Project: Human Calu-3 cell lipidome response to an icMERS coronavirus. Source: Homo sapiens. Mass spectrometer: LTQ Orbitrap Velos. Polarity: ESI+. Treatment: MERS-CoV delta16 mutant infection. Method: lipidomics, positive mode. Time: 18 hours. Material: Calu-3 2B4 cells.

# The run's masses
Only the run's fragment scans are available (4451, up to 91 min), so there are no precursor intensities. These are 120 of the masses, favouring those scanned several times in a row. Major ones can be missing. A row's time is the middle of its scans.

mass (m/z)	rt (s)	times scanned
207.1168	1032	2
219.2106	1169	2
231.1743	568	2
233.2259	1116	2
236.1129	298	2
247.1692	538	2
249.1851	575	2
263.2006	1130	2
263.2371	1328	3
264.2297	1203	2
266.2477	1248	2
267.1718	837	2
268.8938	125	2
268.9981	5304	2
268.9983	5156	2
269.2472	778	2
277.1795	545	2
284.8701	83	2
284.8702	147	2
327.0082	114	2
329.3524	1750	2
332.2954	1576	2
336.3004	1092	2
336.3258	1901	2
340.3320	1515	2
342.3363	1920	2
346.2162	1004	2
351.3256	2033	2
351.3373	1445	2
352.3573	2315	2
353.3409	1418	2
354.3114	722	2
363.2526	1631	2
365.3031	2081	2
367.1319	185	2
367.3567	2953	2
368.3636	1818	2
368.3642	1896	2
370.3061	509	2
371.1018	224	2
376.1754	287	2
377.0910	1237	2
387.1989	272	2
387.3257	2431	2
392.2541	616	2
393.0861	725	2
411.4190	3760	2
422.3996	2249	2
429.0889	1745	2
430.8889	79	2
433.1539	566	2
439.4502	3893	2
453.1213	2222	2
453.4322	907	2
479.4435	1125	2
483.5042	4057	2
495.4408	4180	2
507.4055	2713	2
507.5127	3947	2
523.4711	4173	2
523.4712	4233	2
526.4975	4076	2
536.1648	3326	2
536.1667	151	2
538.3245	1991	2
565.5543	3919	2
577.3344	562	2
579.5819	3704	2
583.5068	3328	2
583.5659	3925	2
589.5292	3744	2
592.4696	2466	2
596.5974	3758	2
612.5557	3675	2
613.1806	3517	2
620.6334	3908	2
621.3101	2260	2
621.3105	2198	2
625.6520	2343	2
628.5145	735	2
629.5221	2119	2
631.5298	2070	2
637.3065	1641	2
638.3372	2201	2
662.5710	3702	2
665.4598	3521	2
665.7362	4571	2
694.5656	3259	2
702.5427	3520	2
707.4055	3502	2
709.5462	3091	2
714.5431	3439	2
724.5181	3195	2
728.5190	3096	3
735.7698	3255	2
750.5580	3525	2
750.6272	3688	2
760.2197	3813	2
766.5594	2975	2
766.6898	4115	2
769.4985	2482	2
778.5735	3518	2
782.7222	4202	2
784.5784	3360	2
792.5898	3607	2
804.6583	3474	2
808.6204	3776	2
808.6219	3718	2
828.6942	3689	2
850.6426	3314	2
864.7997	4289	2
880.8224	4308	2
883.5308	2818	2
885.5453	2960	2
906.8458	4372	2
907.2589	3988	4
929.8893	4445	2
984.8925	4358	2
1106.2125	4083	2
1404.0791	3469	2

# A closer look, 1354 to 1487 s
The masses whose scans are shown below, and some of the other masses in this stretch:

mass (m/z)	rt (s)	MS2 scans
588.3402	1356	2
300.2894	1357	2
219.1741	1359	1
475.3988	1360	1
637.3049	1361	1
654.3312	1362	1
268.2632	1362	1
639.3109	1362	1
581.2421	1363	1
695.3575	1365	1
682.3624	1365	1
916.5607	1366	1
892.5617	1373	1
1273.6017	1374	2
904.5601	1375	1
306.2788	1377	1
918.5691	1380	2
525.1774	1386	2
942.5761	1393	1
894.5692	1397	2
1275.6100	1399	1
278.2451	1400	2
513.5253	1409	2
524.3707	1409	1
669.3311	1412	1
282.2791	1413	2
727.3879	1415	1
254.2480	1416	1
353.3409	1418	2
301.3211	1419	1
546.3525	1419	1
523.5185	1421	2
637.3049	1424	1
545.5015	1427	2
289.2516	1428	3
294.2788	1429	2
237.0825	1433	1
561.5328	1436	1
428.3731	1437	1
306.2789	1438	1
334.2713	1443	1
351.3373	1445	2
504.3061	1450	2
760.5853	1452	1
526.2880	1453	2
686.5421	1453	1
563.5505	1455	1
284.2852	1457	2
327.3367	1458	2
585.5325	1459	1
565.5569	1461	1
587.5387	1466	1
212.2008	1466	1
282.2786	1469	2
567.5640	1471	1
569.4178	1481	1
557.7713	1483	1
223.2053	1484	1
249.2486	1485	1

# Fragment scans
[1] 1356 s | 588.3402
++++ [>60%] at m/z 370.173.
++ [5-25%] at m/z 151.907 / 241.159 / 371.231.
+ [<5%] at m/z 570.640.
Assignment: [M+Na]+ of C33H47N3O5, probably CC(C)(C)c1cc(Cn2c(=O)[nH]c(=O)n(Cc3cc(C(C)(C)C)c(O)c(C(C)(C)C)c3)c2=O)cc(C(C)(C)C)c1O. (p = 0.71). Class: Benzene and substituted derivatives. A better scan would help confirm this.
Chance of each structure for C33H47N3O5 [M+Na]+:
- CC(C)(C)c1cc(Cn2c(=O)[nH]c(=O)n(Cc3cc(C(C)(C)C)c(O)c(C(C)(C)C)c3)c2=O)cc(C(C)(C)C)c1O 71%
- not listed 29%
Fragment ions:
- 241.159 C17H21O+
- 370.173 C18H25N3NaO4+
- 371.231 C20H32N2NaO3+

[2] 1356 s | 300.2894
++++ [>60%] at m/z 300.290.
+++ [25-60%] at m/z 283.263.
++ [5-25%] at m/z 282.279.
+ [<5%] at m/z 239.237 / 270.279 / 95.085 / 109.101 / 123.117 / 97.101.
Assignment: Likely Palmitoylethanolamide, CCCCCCCCCCCCCCCC(=O)NCCO or a close isomer (C18H37NO2, [M+H]+). (p = 0.73). Class: Organonitrogen compounds.
Fragment ions:
- 95.085 C7H11+
- 109.101 C8H13+
- 123.117 C9H15+
- 239.237 C16H31O+ (loss of C2H7NO)
- 270.279 C17H36NO+ (loss of CH2O)
- 282.279 C18H36NO+ (loss of H2O)
- 283.263 C18H35O2+ (loss of NH3)
- 300.290 precursor

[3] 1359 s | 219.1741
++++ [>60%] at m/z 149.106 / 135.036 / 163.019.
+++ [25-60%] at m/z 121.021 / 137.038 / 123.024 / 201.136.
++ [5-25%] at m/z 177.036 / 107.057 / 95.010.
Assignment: Best ion formula, uncertain: C15H23O+. Some main peaks are unassigned, so the spectrum may be mixed.

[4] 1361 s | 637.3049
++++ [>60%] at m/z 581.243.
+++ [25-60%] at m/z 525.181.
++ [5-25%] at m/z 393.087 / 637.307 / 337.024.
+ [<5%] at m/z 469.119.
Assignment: Best ion formula, uncertain: C33H51O8P2+. This ion alone may not settle the call. (p = 0.70).
Fragment ions:
- 337.024 C11H15O8P2+
- 393.087 C15H23O8P2+
- 469.119 C21H27O8P2+ (loss of C12H24)
- 525.181 C25H35O8P2+ (loss of C8H16)
- 581.243 C29H43O8P2+ (loss of C4H8)
- 637.307 precursor

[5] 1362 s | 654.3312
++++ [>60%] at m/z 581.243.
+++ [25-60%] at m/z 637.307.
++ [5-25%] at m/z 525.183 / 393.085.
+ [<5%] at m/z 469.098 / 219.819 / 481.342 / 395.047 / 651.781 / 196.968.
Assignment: Best ion formula, uncertain: C33H54NO8P2+. (p = 0.58).
Chance of each structure for C33H50O8P2 [M+NH4]+:
- CC(C)(C)c1ccc(OP2(=O)OCC3(CO2)COP(=O)(Oc2ccc(C(C)(C)C)cc2C(C)(C)C)OC3)c(C(C)(C)C)c1 33%
- not listed 67%
Fragment ions:
- 393.085 C15H23O8P2+
- 581.243 C29H43O8P2+ (loss of C4H11N)
- 637.307 C33H51O8P2+ (loss of NH3)

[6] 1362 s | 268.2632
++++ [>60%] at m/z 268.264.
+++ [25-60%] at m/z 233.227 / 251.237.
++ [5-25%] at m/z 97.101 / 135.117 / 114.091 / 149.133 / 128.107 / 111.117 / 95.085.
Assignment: Tentatively the lipid FA 17:1 amide (C17H33NO, [M+H]+). (p = 0.56).
Fragment ions:
- 95.085 C7H11+ (loss of C10H23NO)
- 97.101 C7H13+ (loss of C10H21NO)
- 111.117 C8H15+ (loss of C9H19NO)
- 114.091 C6H12NO+ (loss of C11H22)
- 128.107 C7H14NO+ (loss of C10H20)
- 135.117 C10H15+
- 233.227 C17H29+ (loss of H2O + NH3)
- 251.237 C17H31O+ (loss of NH3)
- 268.264 precursor

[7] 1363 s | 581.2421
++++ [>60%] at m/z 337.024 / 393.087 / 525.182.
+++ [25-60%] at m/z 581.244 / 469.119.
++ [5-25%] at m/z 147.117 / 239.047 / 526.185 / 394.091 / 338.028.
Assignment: Neutral losses: C4H8 to 525.182. By mass alone: 147.117 C11H15+.

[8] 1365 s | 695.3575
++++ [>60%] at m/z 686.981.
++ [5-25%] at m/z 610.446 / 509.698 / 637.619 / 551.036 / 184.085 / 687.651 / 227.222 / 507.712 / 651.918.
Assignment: Best ion formula, uncertain: C35H57N2O8P2+. This ion alone may not settle the call. Some main peaks are unassigned, so the spectrum may be mixed.

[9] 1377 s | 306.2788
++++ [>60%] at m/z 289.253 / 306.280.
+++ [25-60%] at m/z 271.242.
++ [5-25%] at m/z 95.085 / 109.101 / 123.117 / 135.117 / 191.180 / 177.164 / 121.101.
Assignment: Ion formula C20H36NO+; adduct and structure open. (p = 1.00).
Fragment ions:
- 95.085 C7H11+
- 109.101 C8H13+ (loss of C12H23NO)
- 121.101 C9H13+ (loss of C11H23NO)
- 123.117 C9H15+ (loss of C11H21NO)
- 135.117 C10H15+ (loss of C10H21NO)
- 177.164 C13H21+ (loss of C7H15NO)
- 191.180 C14H23+ (loss of C6H13NO)
- 271.242 C20H31+ (loss of H2O + NH3)
- 289.253 C20H33O+ (loss of NH3)
- 306.280 precursor

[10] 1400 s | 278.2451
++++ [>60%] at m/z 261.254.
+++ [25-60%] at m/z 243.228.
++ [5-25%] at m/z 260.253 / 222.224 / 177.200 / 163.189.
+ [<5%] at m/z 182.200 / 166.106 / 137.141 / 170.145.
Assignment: Best ion formula, uncertain: C16H33NNaO+. This ion alone may not settle the call.

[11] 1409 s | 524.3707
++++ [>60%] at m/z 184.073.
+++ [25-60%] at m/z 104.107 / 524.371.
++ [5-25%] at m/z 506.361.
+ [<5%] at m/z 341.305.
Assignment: Lipid: LPC 18:0 (C26H54NO7P, [M+H]+).
Fragment ions:
- 104.107 C5H14NO+
- 184.073 C5H15NO4P+
- 506.361 C26H53NO6P+ (loss of H2O)
- 524.371 precursor

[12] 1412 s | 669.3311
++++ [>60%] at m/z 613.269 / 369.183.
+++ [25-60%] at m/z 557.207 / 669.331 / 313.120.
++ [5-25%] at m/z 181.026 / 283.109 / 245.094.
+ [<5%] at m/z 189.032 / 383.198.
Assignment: Neutral losses: C4H8 to 613.269. Tentative formulas, best first: C41H46N2NaO5+, score 0.12.

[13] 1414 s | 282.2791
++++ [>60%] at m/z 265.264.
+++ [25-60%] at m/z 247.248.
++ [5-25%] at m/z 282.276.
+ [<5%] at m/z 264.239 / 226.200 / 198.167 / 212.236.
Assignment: Best ion formula, uncertain: C18H36NO+. Some main peaks are unassigned, so the spectrum may be mixed.

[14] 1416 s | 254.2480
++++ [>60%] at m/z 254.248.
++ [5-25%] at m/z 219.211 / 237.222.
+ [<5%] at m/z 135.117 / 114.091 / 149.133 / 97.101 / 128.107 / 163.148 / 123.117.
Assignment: Tentatively the lipid FA 16:1 amide (C16H31NO, [M+H]+). (p = 0.53).
Fragment ions:
- 97.101 C7H13+ (loss of C9H19NO)
- 114.091 C6H12NO+ (loss of C10H20)
- 123.117 C9H15+ (loss of C7H17NO)
- 128.107 C7H14NO+ (loss of C9H18)
- 135.117 C10H15+
- 219.211 C16H27+ (loss of H2O + NH3)
- 237.222 C16H29O+ (loss of NH3)
- 254.248 precursor

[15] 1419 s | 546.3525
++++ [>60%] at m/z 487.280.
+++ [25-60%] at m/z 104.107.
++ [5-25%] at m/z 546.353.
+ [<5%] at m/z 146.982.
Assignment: Probably LPC 18:0, C26H54NO7P, as [M+Na]+. (p = 0.70).
Fragment ions:
- 104.107 C5H14NO+
- 487.280 C23H45NaO7P+ (loss of C3H9N)
- 546.353 precursor

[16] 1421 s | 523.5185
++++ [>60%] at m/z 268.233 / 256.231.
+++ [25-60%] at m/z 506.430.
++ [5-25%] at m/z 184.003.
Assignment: Best ion formula, uncertain: C33H67N2O2+. A better scan would help confirm this. Some main peaks are unassigned, so the spectrum may be mixed.

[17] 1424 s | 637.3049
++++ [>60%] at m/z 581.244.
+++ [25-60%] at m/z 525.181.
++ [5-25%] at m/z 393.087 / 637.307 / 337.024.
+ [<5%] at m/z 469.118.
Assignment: Neutral losses: C4H8 to 581.244. Tentative formulas, best first: C27H50NaO15+, score 0.39.

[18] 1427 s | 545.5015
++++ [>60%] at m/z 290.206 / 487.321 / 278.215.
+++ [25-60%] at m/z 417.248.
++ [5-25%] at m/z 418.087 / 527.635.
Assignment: Best ion formula, uncertain: C33H66N2NaO2+. This ion alone may not settle the call. Some main peaks are unassigned, so the spectrum may be mixed.

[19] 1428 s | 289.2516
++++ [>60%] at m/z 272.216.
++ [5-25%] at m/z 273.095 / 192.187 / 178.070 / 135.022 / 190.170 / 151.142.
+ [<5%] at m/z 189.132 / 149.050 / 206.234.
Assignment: Ion formula C20H33O+; adduct and structure open. A better scan would help confirm this. Some main peaks are unassigned, so the spectrum may be mixed.

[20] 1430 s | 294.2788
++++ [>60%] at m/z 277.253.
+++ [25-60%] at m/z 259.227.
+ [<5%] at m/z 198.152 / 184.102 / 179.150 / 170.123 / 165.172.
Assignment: Best ion formula, uncertain: C19H36NO+. (p = 0.87).
Fragment ions:
- 277.253 C19H33O+ (loss of NH3)

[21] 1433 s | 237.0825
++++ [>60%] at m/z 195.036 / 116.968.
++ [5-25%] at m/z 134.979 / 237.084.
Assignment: Likely inorganic or metal-containing ion. (p = 0.93)

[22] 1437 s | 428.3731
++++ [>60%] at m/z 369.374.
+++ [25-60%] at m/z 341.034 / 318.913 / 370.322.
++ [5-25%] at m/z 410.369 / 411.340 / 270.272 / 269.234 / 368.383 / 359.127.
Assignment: Ion formula C25H50NO4+; adduct and structure open.

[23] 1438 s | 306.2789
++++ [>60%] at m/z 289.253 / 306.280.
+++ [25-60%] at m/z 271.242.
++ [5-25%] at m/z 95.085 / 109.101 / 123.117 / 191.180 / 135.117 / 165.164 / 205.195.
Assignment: Ion formula C20H36NO+; adduct and structure open. (p = 1.00).
Fragment ions:
- 95.085 C7H11+
- 109.101 C8H13+ (loss of C12H23NO)
- 123.117 C9H15+ (loss of C11H21NO)
- 135.117 C10H15+ (loss of C10H21NO)
- 165.164 C12H21+ (loss of C8H15NO)
- 191.180 C14H23+ (loss of C6H13NO)
- 205.195 C15H25+ (loss of C5H11NO)
- 271.242 C20H31+ (loss of H2O + NH3)
- 289.253 C20H33O+ (loss of NH3)
- 306.280 precursor

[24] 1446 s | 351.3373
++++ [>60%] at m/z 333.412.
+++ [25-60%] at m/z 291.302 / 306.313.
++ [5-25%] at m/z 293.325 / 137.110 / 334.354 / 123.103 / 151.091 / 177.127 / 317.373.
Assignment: Best ion formula, uncertain: C22H43N2O+. A better scan would help confirm this.

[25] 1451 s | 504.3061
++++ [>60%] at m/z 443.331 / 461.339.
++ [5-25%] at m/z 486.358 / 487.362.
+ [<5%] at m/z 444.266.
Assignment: Best ion formula, uncertain: C23H48NNaO7P+. A better scan would help confirm this.

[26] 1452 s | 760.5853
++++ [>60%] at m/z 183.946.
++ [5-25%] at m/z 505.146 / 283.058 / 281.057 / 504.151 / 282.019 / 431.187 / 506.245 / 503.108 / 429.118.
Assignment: Best ion formula, uncertain: C42H83NO8P+. Some main peaks are unassigned, so the spectrum may be mixed.

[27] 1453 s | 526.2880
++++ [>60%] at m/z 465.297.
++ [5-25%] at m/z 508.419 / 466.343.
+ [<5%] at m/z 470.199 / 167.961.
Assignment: Tentative formulas, best first: C25H46NNaO7P+, score 0.27.

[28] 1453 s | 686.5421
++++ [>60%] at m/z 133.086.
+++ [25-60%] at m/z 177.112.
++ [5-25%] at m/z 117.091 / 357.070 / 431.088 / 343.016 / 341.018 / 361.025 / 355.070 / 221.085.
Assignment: Ion C35H76NO11+, likely [M+NH4]+ of C35H72O11; structure open. (p = 0.93). Class: Organooxygen compounds.
Chance of each structure for C35H72O11 [M+NH4]+:
- CCCCCCCCCCCCCCCOCCOCCOCCOCCOCCOCCOCCOCCOCCOCCO 44%
- not listed 56%
Fragment ions:
- 117.091 C6H13O2+
- 133.086 C6H13O3+
- 177.112 C8H17O4+

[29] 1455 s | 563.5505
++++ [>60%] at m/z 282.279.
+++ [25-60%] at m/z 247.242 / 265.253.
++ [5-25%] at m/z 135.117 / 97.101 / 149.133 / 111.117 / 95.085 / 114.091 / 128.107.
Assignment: Ion formula C36H71N2O2+; adduct and structure open. (p = 1.00). Class: Fatty Acyls.
Fragment ions:
- 95.085 C7H11+
- 97.101 C7H13+
- 111.117 C8H15+
- 114.091 C6H12NO+
- 128.107 C7H14NO+
- 135.117 C10H15+
- 149.133 C11H17+
- 247.242 C18H31+
- 265.253 C18H33O+
- 282.279 C18H36NO+

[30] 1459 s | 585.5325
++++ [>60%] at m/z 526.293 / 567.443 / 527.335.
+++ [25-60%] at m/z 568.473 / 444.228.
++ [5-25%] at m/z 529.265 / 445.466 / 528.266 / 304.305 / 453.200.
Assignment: Ion formula C36H70N2NaO2+; adduct and structure open. This ion alone may not settle the call. Some main peaks are unassigned, so the spectrum may be mixed.

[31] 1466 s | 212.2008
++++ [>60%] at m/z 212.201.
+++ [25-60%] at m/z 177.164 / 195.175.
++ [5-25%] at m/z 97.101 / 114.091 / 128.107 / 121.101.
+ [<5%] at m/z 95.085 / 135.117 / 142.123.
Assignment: Level 3: related to the [M+H]+ ion of delta-Tridecalactone, CCCCCCCCC1CCCC(=O)O1, with +HN -O (-0.9840 Da). So [M+H]+ of C13H25NO. Reads as O replaced by NH (such as acid to amide). Treat the relationship as a lead only.
Fragment ions:
- 95.085 C7H11+ (loss of C6H15NO)
- 97.101 C7H13+ (loss of C6H13NO)
- 114.091 C6H12NO+ (loss of C7H14)
- 128.107 C7H14NO+ (loss of C6H12)
- 135.117 C10H15+
- 142.123 C8H16NO+ (loss of C5H10)
- 177.164 C13H21+ (loss of H2O + NH3)
- 195.175 C13H23O+ (loss of NH3)
- 212.201 precursor

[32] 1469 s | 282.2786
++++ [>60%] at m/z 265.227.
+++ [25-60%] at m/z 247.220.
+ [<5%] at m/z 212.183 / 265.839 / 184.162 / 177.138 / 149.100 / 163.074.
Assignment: Best ion formula, uncertain: C18H36NO+. Some main peaks are unassigned, so the spectrum may be mixed.

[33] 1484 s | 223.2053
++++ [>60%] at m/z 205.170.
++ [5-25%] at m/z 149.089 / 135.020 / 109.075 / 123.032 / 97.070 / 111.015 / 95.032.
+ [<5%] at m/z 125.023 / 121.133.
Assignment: Best ion formula, uncertain: C15H27O+. A better scan would help confirm this. Some main peaks are unassigned, so the spectrum may be mixed.

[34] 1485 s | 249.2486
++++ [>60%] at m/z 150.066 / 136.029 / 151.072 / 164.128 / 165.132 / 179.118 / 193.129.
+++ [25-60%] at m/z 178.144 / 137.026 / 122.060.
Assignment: Unassigned.

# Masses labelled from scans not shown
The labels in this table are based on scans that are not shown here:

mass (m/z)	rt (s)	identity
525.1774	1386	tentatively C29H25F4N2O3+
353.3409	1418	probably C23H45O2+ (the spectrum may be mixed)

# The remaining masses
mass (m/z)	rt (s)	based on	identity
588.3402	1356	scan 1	likely CC(C)(C)c1cc(Cn2c(=O)[nH]c(=O)n(Cc3cc(C(C)(C)C)c(O)c(C(C)(C)C)c3)c2=O)cc(C(C)(C)C)c1O, C33H47N3O5 [M+Na]+, usually a lab contaminant
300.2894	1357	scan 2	likely Palmitoylethanolamide or an isomer, C18H37NO2 [M+H]+
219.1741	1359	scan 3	tentatively C15H23O+ (the spectrum may be mixed)
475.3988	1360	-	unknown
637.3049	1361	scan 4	tentatively C33H51O8P2+
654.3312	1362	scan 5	tentatively C33H54NO8P2+
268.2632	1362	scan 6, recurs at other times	tentatively FA 17:1 amide, C17H33NO [M+H]+, usually a lab contaminant (perhaps background, or a peak's tail)
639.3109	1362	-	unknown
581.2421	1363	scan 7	unknown
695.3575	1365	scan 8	tentatively C35H57N2O8P2+ (the spectrum may be mixed)
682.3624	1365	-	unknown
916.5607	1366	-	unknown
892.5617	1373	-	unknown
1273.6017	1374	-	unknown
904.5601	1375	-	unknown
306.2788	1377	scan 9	C20H36NO+
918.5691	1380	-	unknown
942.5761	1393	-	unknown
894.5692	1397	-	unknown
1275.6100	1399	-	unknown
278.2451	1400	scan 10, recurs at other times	tentatively C16H33NNaO+ (perhaps background, or a peak's tail)
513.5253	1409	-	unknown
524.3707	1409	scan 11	LPC 18:0, C26H54NO7P [M+H]+
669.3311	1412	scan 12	unknown
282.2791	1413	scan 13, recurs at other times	tentatively C18H36NO+ (the spectrum may be mixed) (perhaps background, or a peak's tail)
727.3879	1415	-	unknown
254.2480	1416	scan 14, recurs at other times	tentatively FA 16:1 amide, C16H31NO [M+H]+ (perhaps background, or a peak's tail)
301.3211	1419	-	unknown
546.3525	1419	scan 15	likely LPC 18:0, C26H54NO7P [M+Na]+
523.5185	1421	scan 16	tentatively C33H67N2O2+ (the spectrum may be mixed)
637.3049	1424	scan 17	unknown
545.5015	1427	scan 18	tentatively C33H66N2NaO2+ (the spectrum may be mixed)
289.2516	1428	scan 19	probably C20H33O+ (the spectrum may be mixed)
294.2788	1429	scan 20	tentatively C19H36NO+
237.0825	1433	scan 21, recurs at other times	probably an inorganic or metal-containing ion (perhaps background, or a peak's tail)
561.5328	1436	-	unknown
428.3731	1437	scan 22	probably C25H50NO4+
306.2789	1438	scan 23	C20H36NO+
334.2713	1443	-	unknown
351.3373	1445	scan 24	tentatively C22H43N2O+
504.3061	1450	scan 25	tentatively C23H48NNaO7P+
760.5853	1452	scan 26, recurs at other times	tentatively C42H83NO8P+ (the spectrum may be mixed) (perhaps background, or a peak's tail)
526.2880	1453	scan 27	unknown
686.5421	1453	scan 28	probably C35H72O11 [M+NH4]+
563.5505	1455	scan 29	C36H71N2O2+
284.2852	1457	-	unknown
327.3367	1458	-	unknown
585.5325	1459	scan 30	probably C36H70N2NaO2+ (the spectrum may be mixed)
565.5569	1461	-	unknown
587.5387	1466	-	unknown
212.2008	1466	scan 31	probably C13H25NO [M+H]+
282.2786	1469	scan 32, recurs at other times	tentatively C18H36NO+ (the spectrum may be mixed) (perhaps background, or a peak's tail)
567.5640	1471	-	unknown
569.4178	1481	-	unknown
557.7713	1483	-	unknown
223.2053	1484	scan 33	tentatively C15H27O+ (the spectrum may be mixed)
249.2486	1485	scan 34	unknown